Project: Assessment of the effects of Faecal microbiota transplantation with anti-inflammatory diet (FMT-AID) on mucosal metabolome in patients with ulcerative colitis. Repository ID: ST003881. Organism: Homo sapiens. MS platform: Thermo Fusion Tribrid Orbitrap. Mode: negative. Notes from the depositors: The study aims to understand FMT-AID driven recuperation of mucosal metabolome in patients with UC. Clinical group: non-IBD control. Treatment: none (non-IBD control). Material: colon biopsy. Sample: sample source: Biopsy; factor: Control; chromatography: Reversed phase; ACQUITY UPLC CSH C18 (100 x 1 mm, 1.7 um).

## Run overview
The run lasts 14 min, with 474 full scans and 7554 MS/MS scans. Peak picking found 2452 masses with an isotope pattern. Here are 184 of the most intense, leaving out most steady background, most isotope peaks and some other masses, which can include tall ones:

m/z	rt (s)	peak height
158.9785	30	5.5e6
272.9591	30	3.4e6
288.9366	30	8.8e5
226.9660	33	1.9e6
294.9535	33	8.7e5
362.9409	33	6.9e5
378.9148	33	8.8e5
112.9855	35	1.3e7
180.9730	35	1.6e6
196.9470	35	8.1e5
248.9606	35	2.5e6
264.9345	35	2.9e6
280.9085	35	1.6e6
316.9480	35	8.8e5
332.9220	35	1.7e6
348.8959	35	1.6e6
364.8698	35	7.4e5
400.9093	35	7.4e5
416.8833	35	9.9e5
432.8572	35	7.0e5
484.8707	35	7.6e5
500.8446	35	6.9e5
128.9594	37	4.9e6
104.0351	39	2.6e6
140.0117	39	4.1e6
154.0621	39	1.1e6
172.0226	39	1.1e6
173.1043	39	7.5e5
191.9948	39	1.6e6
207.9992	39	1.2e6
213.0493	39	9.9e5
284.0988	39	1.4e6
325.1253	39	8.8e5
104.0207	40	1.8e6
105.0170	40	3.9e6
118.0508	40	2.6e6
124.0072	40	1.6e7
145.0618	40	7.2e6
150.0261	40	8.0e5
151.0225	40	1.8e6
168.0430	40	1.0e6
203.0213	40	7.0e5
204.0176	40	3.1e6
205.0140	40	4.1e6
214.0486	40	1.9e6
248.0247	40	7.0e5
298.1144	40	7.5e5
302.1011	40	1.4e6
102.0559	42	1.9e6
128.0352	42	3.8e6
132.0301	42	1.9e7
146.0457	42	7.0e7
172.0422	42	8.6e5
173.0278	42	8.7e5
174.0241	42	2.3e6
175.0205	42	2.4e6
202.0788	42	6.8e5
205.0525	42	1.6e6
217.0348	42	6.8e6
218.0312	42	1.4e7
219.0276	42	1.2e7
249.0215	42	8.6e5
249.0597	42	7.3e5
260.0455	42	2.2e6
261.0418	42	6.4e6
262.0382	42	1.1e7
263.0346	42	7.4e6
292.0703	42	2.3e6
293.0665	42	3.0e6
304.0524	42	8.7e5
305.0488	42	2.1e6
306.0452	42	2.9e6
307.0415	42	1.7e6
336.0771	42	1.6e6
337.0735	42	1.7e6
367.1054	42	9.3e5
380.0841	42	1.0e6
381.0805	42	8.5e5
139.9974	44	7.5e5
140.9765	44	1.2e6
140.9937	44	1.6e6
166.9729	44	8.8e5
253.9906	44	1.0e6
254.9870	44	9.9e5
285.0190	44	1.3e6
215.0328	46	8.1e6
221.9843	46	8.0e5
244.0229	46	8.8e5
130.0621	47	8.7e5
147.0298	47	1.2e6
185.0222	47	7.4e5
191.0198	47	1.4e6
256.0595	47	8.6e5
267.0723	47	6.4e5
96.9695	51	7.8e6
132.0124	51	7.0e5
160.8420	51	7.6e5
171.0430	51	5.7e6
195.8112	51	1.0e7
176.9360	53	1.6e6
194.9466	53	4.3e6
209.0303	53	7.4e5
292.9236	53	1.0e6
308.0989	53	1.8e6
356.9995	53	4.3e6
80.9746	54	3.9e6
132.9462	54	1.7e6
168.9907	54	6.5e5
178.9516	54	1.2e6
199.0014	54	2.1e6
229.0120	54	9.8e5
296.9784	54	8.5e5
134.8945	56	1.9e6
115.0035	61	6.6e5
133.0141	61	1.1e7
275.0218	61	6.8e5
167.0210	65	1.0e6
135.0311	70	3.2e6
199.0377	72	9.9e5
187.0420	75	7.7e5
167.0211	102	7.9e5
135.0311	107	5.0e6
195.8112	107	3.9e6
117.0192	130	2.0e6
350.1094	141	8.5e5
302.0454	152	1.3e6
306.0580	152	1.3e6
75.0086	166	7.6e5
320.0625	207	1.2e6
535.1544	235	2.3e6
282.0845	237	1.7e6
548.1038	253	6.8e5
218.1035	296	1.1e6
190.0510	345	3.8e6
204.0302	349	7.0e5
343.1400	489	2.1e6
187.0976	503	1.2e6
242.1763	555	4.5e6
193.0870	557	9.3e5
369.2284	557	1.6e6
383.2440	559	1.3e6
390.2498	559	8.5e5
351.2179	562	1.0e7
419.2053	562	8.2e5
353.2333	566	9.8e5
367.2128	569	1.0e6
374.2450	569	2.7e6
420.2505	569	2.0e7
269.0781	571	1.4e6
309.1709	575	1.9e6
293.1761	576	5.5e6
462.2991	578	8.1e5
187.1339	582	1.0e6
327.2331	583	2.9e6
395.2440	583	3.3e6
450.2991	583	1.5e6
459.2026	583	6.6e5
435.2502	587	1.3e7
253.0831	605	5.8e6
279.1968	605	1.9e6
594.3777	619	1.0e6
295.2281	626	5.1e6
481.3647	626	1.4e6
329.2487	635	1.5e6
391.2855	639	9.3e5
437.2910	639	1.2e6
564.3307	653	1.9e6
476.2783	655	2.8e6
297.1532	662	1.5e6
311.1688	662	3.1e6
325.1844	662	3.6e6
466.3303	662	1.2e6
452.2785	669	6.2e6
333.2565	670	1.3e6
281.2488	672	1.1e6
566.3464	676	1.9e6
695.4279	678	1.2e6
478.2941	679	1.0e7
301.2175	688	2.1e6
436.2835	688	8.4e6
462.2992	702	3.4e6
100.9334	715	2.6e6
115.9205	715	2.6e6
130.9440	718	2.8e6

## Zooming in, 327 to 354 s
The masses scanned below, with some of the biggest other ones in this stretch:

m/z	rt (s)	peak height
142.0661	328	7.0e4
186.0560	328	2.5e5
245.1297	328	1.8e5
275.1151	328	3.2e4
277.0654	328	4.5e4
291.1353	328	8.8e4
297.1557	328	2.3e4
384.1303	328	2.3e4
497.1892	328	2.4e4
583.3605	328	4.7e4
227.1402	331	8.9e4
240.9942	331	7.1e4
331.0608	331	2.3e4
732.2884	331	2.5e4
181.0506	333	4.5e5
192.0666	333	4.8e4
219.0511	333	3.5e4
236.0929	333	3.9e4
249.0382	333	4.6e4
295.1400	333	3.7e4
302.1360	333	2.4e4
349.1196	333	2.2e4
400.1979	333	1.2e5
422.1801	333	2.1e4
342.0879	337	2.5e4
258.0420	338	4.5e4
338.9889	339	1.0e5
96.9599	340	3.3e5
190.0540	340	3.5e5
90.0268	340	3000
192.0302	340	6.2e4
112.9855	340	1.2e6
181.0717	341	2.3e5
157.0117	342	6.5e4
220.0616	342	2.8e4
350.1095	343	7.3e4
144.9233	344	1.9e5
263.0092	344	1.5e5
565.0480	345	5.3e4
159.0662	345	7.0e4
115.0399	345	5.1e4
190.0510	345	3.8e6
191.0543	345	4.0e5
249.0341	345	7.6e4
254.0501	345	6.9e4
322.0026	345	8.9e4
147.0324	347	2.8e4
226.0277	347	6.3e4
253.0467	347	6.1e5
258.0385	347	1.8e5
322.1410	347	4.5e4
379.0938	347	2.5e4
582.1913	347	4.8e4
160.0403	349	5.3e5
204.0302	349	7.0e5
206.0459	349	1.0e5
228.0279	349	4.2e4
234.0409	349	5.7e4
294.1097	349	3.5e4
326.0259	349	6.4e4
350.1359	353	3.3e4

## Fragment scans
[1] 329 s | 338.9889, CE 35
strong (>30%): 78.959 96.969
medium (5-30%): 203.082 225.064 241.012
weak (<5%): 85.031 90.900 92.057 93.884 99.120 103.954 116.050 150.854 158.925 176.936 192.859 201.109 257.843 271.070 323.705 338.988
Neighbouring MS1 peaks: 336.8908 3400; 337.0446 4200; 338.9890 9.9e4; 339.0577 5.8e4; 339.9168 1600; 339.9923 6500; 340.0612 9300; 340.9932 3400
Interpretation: Likely formula C6H14O12P2 ([M-H]-, ion C6H13O12P2-). (p = 0.98). Class: Organooxygen compounds.
Peak assignments:
78.959 O3P-
96.969 H2O4P-
241.012 C6H10O8P- (H3PO4 lost)
338.988 C6H13O12P2- precursor

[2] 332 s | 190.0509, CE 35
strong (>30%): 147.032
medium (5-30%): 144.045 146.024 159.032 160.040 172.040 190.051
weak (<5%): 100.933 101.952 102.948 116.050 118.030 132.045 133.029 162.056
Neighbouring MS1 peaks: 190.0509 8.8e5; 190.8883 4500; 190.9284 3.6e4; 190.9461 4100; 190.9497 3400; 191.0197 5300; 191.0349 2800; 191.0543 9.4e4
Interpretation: Ion formula C10H8NO3-; adduct and structure open. (p = 1.00).
Peak assignments:
132.045 C8H6NO- (C2H2O2 lost)
144.045 C9H6NO- (CH2O2 lost)
147.032 C8H5NO2-•
160.040 C9H6NO2- (CH2O lost)
172.040 C10H6NO2- (H2O lost)
190.051 C10H8NO3- precursor

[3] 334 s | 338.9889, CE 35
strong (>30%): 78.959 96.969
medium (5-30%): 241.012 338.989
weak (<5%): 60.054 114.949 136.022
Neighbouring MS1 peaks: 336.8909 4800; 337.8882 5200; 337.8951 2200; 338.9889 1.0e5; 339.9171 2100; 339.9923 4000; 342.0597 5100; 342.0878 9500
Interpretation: Likely formula C6H14O12P2 ([M-H]-, ion C6H13O12P2-). (p = 0.98). Class: Organooxygen compounds.
Peak assignments:
78.959 O3P-
96.969 H2O4P-
241.012 C6H10O8P- (H3PO4 lost)
338.989 C6H13O12P2- precursor

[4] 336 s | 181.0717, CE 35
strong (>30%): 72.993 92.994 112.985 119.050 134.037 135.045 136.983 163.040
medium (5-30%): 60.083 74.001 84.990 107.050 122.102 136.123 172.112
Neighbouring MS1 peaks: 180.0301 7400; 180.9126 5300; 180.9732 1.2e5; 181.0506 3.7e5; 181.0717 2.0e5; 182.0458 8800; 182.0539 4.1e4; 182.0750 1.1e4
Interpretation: Ion formula probably C6H13O6-. Much of the strong signal is not assigned to this ion. The spectrum may be mixed.

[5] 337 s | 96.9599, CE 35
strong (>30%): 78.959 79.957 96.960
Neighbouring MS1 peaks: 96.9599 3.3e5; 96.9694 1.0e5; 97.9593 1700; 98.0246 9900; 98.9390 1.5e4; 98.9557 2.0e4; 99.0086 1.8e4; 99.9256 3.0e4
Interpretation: Reads as inorganic or metal-containing ion. (p = 0.65)

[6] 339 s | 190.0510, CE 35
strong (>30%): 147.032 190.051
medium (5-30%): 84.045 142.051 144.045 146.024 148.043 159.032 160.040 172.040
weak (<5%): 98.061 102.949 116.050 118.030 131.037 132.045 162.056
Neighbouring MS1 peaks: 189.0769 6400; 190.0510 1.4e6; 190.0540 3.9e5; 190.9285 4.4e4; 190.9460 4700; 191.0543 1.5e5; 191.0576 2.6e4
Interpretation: Ion formula C10H8NO3-; adduct and structure open. (p = 1.00).
Peak assignments:
132.045 C8H6NO- (C2H2O2 lost)
144.045 C9H6NO- (CH2O2 lost)
147.032 C8H5NO2-•
160.040 C9H6NO2- (CH2O lost)
172.040 C10H6NO2- (H2O lost)
190.051 C10H8NO3- precursor

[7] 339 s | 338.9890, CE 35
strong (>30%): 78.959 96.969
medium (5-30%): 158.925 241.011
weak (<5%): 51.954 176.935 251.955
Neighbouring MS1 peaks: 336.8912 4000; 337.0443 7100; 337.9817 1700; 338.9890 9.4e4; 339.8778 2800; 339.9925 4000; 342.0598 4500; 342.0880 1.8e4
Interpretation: Likely formula C6H14O12P2 ([M-H]-, ion C6H13O12P2-). (p = 0.99). Class: Organooxygen compounds.
Peak assignments:
78.959 O3P-
96.969 H2O4P-
241.011 C6H10O8P- (H3PO4 lost)

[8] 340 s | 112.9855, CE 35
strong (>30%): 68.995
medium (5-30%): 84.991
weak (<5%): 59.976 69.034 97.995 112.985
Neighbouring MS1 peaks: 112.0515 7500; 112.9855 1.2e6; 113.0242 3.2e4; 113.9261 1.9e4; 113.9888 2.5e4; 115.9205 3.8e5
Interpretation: Likely Trifluoroacetic acid, O=C(O)C(F)(F)F (C2HF3O2, [M-H]-). (p = 0.81). Class: Carboxylic acids and derivatives.
Peak assignments:
68.995 CF3- (CO2 lost)
84.991 CF3O- (CO lost)
112.985 C2F3O2- precursor
Ranked candidates for C2HF3O2 [M-H]-:
Trifluoroacetic acid, O=C(O)C(F)(F)F (81%)
other (19%)

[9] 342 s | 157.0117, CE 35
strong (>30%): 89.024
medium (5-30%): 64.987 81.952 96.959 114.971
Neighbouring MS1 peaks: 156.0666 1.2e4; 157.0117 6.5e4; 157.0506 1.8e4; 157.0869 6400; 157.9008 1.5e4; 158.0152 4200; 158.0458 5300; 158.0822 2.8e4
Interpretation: Ion formula C4H6NaO5-; adduct and structure open. This ion alone may not settle the call. (p = 0.96).
Peak assignments:
89.024 C3H5O3- (CHNaO2 lost)

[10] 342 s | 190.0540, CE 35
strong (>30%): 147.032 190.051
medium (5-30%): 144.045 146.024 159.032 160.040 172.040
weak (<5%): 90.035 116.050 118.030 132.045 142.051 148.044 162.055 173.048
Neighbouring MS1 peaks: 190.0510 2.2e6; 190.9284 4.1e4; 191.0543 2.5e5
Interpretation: Reads as calcium adduct ion (CaC7H10N4-). (p = 0.51)

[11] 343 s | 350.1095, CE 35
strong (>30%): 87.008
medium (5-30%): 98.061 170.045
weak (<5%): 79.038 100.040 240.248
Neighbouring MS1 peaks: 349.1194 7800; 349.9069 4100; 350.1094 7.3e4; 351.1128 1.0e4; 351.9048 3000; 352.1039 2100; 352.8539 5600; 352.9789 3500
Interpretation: Likely formula C13H21NO10 ([M-H]-, ion C13H20NO10-). (p = 0.96). Class: Organooxygen compounds.
Peak assignments:
87.008 C3H3O3-
98.061 C5H8NO-
100.040 C4H6NO2-
170.045 C7H8NO4- (C6H12O6 lost)
Ranked candidates for C13H21NO10 [M-H]-:
N-Acetyl-9-O-acetylneuraminic acid, CC(=O)NC1C(O)CC(O)(C(=O)O)OC1C(O)C(O)COC(C)=O (47%)
7-O-Acetyl-N-acetylneuraminic acid, CC(=O)NC1C(O)CC(O)(C(=O)O)OC1C(OC(C)=O)C(O)CO (10%)
CC(=O)NC(C(O)CC(=O)C(=O)O)C(O)C(O)C(O)COC(C)=O (5%)
CC(=O)NC1C(O)CC(O)(C(=O)O)OC1C(O)C(CO)OC(C)=O (4%)
CC(=O)NC1C(OC(C)=O)CC(O)(C(=O)O)OC1C(O)C(O)CO (3%)
other (31%)

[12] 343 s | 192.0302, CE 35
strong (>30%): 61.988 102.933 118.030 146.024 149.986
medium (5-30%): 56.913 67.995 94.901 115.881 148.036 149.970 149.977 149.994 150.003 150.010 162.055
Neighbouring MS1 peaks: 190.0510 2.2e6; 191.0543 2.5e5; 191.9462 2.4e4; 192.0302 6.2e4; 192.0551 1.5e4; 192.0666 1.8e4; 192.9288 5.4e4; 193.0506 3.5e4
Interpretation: Ion formula probably C9H6NO4-. Much of the strong signal is not assigned to this ion. The spectrum may be mixed.

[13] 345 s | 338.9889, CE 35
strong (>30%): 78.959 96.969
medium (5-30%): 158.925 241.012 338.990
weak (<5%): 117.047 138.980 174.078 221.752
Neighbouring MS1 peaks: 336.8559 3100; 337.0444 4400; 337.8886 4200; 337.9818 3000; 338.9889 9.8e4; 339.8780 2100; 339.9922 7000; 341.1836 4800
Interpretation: Likely formula C6H14O12P2 ([M-H]-, ion C6H13O12P2-). (p = 0.99). Class: Organooxygen compounds.
Peak assignments:
78.959 O3P-
96.969 H2O4P-
241.012 C6H10O8P- (H3PO4 lost)
338.990 C6H13O12P2- precursor

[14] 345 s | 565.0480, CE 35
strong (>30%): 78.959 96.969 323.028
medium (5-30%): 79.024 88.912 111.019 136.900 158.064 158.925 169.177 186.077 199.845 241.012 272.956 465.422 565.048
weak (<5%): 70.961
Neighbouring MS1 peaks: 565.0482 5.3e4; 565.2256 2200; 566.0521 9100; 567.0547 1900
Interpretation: Tentative: Uridine diphosphate glucose (C15H24N2O17P2, [M-H]-), O=c1nc(O)ccn1C1OC(COP(=O)(O)OP(=O)(O)OC2OC(CO)C(O)C(O)C2O)C(O)C1O, or a close isomer. (Nucleosides, nucleotides, and analogues > Pyrimidine nucleotides).
Peak assignments:
78.959 O3P-
96.969 H2O4P-
111.019 C4H3N2O2-
241.012 C6H10O8P-
272.956 C5H7O9P2-
323.028 C9H12N2O9P-
565.048 C15H23N2O17P2- precursor

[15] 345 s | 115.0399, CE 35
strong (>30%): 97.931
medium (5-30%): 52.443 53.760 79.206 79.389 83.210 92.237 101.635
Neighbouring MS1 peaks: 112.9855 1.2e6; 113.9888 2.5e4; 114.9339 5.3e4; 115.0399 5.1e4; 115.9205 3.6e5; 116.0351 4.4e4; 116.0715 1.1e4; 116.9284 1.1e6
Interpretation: Ion formula C5H7O3-; adduct and structure open. A better scan would help confirm this. Much of the strong signal is not assigned to this ion. The spectrum may be mixed.

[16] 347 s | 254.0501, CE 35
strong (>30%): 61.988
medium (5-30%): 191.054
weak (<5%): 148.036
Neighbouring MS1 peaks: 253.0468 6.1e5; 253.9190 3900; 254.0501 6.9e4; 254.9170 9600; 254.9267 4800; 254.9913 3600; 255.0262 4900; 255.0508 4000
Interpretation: Ion formula C10H9N2O6-; adduct and structure open. What was isolated is the M+1 isotope of that ion. (p = 0.97)

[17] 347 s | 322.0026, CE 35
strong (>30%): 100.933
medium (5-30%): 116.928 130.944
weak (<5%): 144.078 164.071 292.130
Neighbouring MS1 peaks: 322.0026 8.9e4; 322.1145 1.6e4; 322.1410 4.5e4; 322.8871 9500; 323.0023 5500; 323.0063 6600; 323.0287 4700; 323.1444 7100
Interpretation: Reads as inorganic or metal-containing ion. (p = 0.80)

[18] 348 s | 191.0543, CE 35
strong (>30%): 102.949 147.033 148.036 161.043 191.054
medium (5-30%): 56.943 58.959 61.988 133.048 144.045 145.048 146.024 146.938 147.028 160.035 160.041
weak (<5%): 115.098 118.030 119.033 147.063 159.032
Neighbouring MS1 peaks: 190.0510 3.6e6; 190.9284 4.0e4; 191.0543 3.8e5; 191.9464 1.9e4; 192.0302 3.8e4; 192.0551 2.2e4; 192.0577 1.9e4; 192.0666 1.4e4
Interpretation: Ion formula C10H8NO3-; adduct and structure open. What was isolated is the M+1 isotope of that ion.

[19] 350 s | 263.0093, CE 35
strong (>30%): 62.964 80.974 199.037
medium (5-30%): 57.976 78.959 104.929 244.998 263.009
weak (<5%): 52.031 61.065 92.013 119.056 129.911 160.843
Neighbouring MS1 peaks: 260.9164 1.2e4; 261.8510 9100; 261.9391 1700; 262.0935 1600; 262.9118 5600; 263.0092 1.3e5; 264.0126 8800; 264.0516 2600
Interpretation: Ion formula probably C5H13O8P2-. (p = 0.89).
Peak assignments:
78.959 O3P- (C5H13O5P lost)
80.974 H2O3P- (C5H11O5P lost)
244.998 C5H11O7P2- (H2O lost)
263.009 C5H13O8P2- precursor

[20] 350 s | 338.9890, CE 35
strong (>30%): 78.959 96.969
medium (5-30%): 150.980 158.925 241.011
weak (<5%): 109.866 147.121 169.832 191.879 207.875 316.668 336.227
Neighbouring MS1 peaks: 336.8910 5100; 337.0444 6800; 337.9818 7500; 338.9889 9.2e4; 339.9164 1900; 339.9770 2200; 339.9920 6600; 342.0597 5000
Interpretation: Likely formula C6H14O12P2 ([M-H]-, ion C6H13O12P2-). (p = 0.98). Class: Organooxygen compounds.
Peak assignments:
78.959 O3P-
96.969 H2O4P-
150.980 C3H4O5P- (C3H9O7P lost)
241.011 C6H10O8P- (H3PO4 lost)

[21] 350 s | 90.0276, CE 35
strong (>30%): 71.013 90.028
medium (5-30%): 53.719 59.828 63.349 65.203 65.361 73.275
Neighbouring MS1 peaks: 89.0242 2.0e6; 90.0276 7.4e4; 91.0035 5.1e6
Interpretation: Ion formula probably C3H5O3-. What was isolated is the M+1 isotope of that ion.

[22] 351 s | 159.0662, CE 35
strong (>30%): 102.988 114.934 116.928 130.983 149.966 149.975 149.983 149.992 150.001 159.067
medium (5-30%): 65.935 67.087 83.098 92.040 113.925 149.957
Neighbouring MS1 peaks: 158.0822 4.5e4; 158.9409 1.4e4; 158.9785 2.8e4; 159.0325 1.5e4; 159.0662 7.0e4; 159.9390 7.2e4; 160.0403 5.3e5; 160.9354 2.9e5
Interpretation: Ion formula C7H11O4-; adduct and structure open. A better scan would help confirm this. Much of the strong signal is not assigned to this ion. The spectrum may be mixed.

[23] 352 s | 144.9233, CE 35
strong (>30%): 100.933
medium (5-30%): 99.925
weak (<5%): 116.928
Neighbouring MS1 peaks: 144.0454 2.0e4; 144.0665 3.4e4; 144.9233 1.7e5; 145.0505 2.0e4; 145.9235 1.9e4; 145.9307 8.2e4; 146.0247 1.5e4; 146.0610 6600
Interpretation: Reads as inorganic or metal-containing ion. (p = 0.80)

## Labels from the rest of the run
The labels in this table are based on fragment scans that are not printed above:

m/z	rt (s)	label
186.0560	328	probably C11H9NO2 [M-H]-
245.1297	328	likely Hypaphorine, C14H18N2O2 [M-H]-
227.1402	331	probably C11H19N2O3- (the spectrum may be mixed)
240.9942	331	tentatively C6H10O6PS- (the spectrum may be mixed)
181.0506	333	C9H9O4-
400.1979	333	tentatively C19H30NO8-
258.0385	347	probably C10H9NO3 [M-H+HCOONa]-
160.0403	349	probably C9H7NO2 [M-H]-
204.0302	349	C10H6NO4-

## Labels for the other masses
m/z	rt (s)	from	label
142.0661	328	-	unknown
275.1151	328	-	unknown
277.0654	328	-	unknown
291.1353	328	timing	probably [M+HCOO]- of the molecule that gives 245.1297 (likely Hypaphorine)
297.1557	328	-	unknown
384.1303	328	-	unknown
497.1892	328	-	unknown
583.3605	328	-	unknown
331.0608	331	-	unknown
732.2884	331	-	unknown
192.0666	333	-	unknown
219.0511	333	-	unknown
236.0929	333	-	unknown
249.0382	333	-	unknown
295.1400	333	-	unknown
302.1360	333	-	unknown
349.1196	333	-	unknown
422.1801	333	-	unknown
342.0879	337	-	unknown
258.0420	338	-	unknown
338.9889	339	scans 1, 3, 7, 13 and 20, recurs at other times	probably C6H14O12P2 [M-H]- (perhaps background, or a peak's tail)
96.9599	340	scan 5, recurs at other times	probably an inorganic or metal-containing ion (perhaps background, or a peak's tail)
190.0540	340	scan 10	probably a calcium adduct ion
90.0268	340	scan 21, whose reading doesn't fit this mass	unknown
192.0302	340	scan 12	tentatively C9H6NO4- (the spectrum may be mixed)
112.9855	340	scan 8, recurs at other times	likely Trifluoroacetic acid, C2HF3O2 [M-H]-, usually a lab contaminant (perhaps background, or a peak's tail)
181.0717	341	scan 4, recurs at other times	tentatively C6H13O6- (the spectrum may be mixed) (perhaps background, or a peak's tail)
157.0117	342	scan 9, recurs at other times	probably C4H6NaO5- (perhaps background, or a peak's tail)
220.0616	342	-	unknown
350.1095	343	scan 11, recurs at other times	probably C13H21NO10 [M-H]- (perhaps background, or a peak's tail)
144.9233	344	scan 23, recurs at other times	probably an inorganic or metal-containing ion (perhaps background, or a peak's tail)
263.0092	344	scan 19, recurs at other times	tentatively C5H13O8P2- (perhaps background, or a peak's tail)
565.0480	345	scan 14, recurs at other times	tentatively Uridine diphosphate glucose or an isomer, C15H24N2O17P2 [M-H]- (perhaps background, or a peak's tail)
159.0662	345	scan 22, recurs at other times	probably C7H11O4- (the spectrum may be mixed) (perhaps background, or a peak's tail)
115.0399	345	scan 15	probably C5H7O3- (the spectrum may be mixed)
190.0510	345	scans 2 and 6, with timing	probably [M-H]- of the molecule that gives 258.0385 (C10H9NO3)
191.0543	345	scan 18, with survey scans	probably an isotope peak of 190.0510
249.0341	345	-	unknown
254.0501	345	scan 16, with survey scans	probably an isotope peak of 253.0467
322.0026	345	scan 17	probably an inorganic or metal-containing ion
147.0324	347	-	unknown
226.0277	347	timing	probably [M+Cl]- of the molecule that gives 258.0385 (C10H9NO3)
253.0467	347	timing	probably [M+NO3]- of the molecule that gives 258.0385 (C10H9NO3)
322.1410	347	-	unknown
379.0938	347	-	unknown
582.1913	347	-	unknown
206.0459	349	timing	probably [M+HCOO]- of the molecule that gives 160.0403 (C9H7NO2)
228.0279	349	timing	probably [M-H+HCOONa]- of the molecule that gives 160.0403 (C9H7NO2)
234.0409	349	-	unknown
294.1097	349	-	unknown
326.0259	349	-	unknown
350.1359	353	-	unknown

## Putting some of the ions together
- At 328 s, 2 masses probably come from one molecule, likely Hypaphorine (C14H18N2O2): 245.1297 [M-H]- and 291.1353 [M+HCOO]-.
- At 347 s, 4 masses probably come from one molecule, C10H9NO3: 258.0385 [M-H+HCOONa]-, 190.0510 [M-H]-, 226.0277 [M+Cl]- and 253.0467 [M+NO3]-.
- At 349 s, 3 masses probably come from one molecule, C9H7NO2: 160.0403 [M-H]-, 206.0459 [M+HCOO]- and 228.0279 [M-H+HCOONa]-.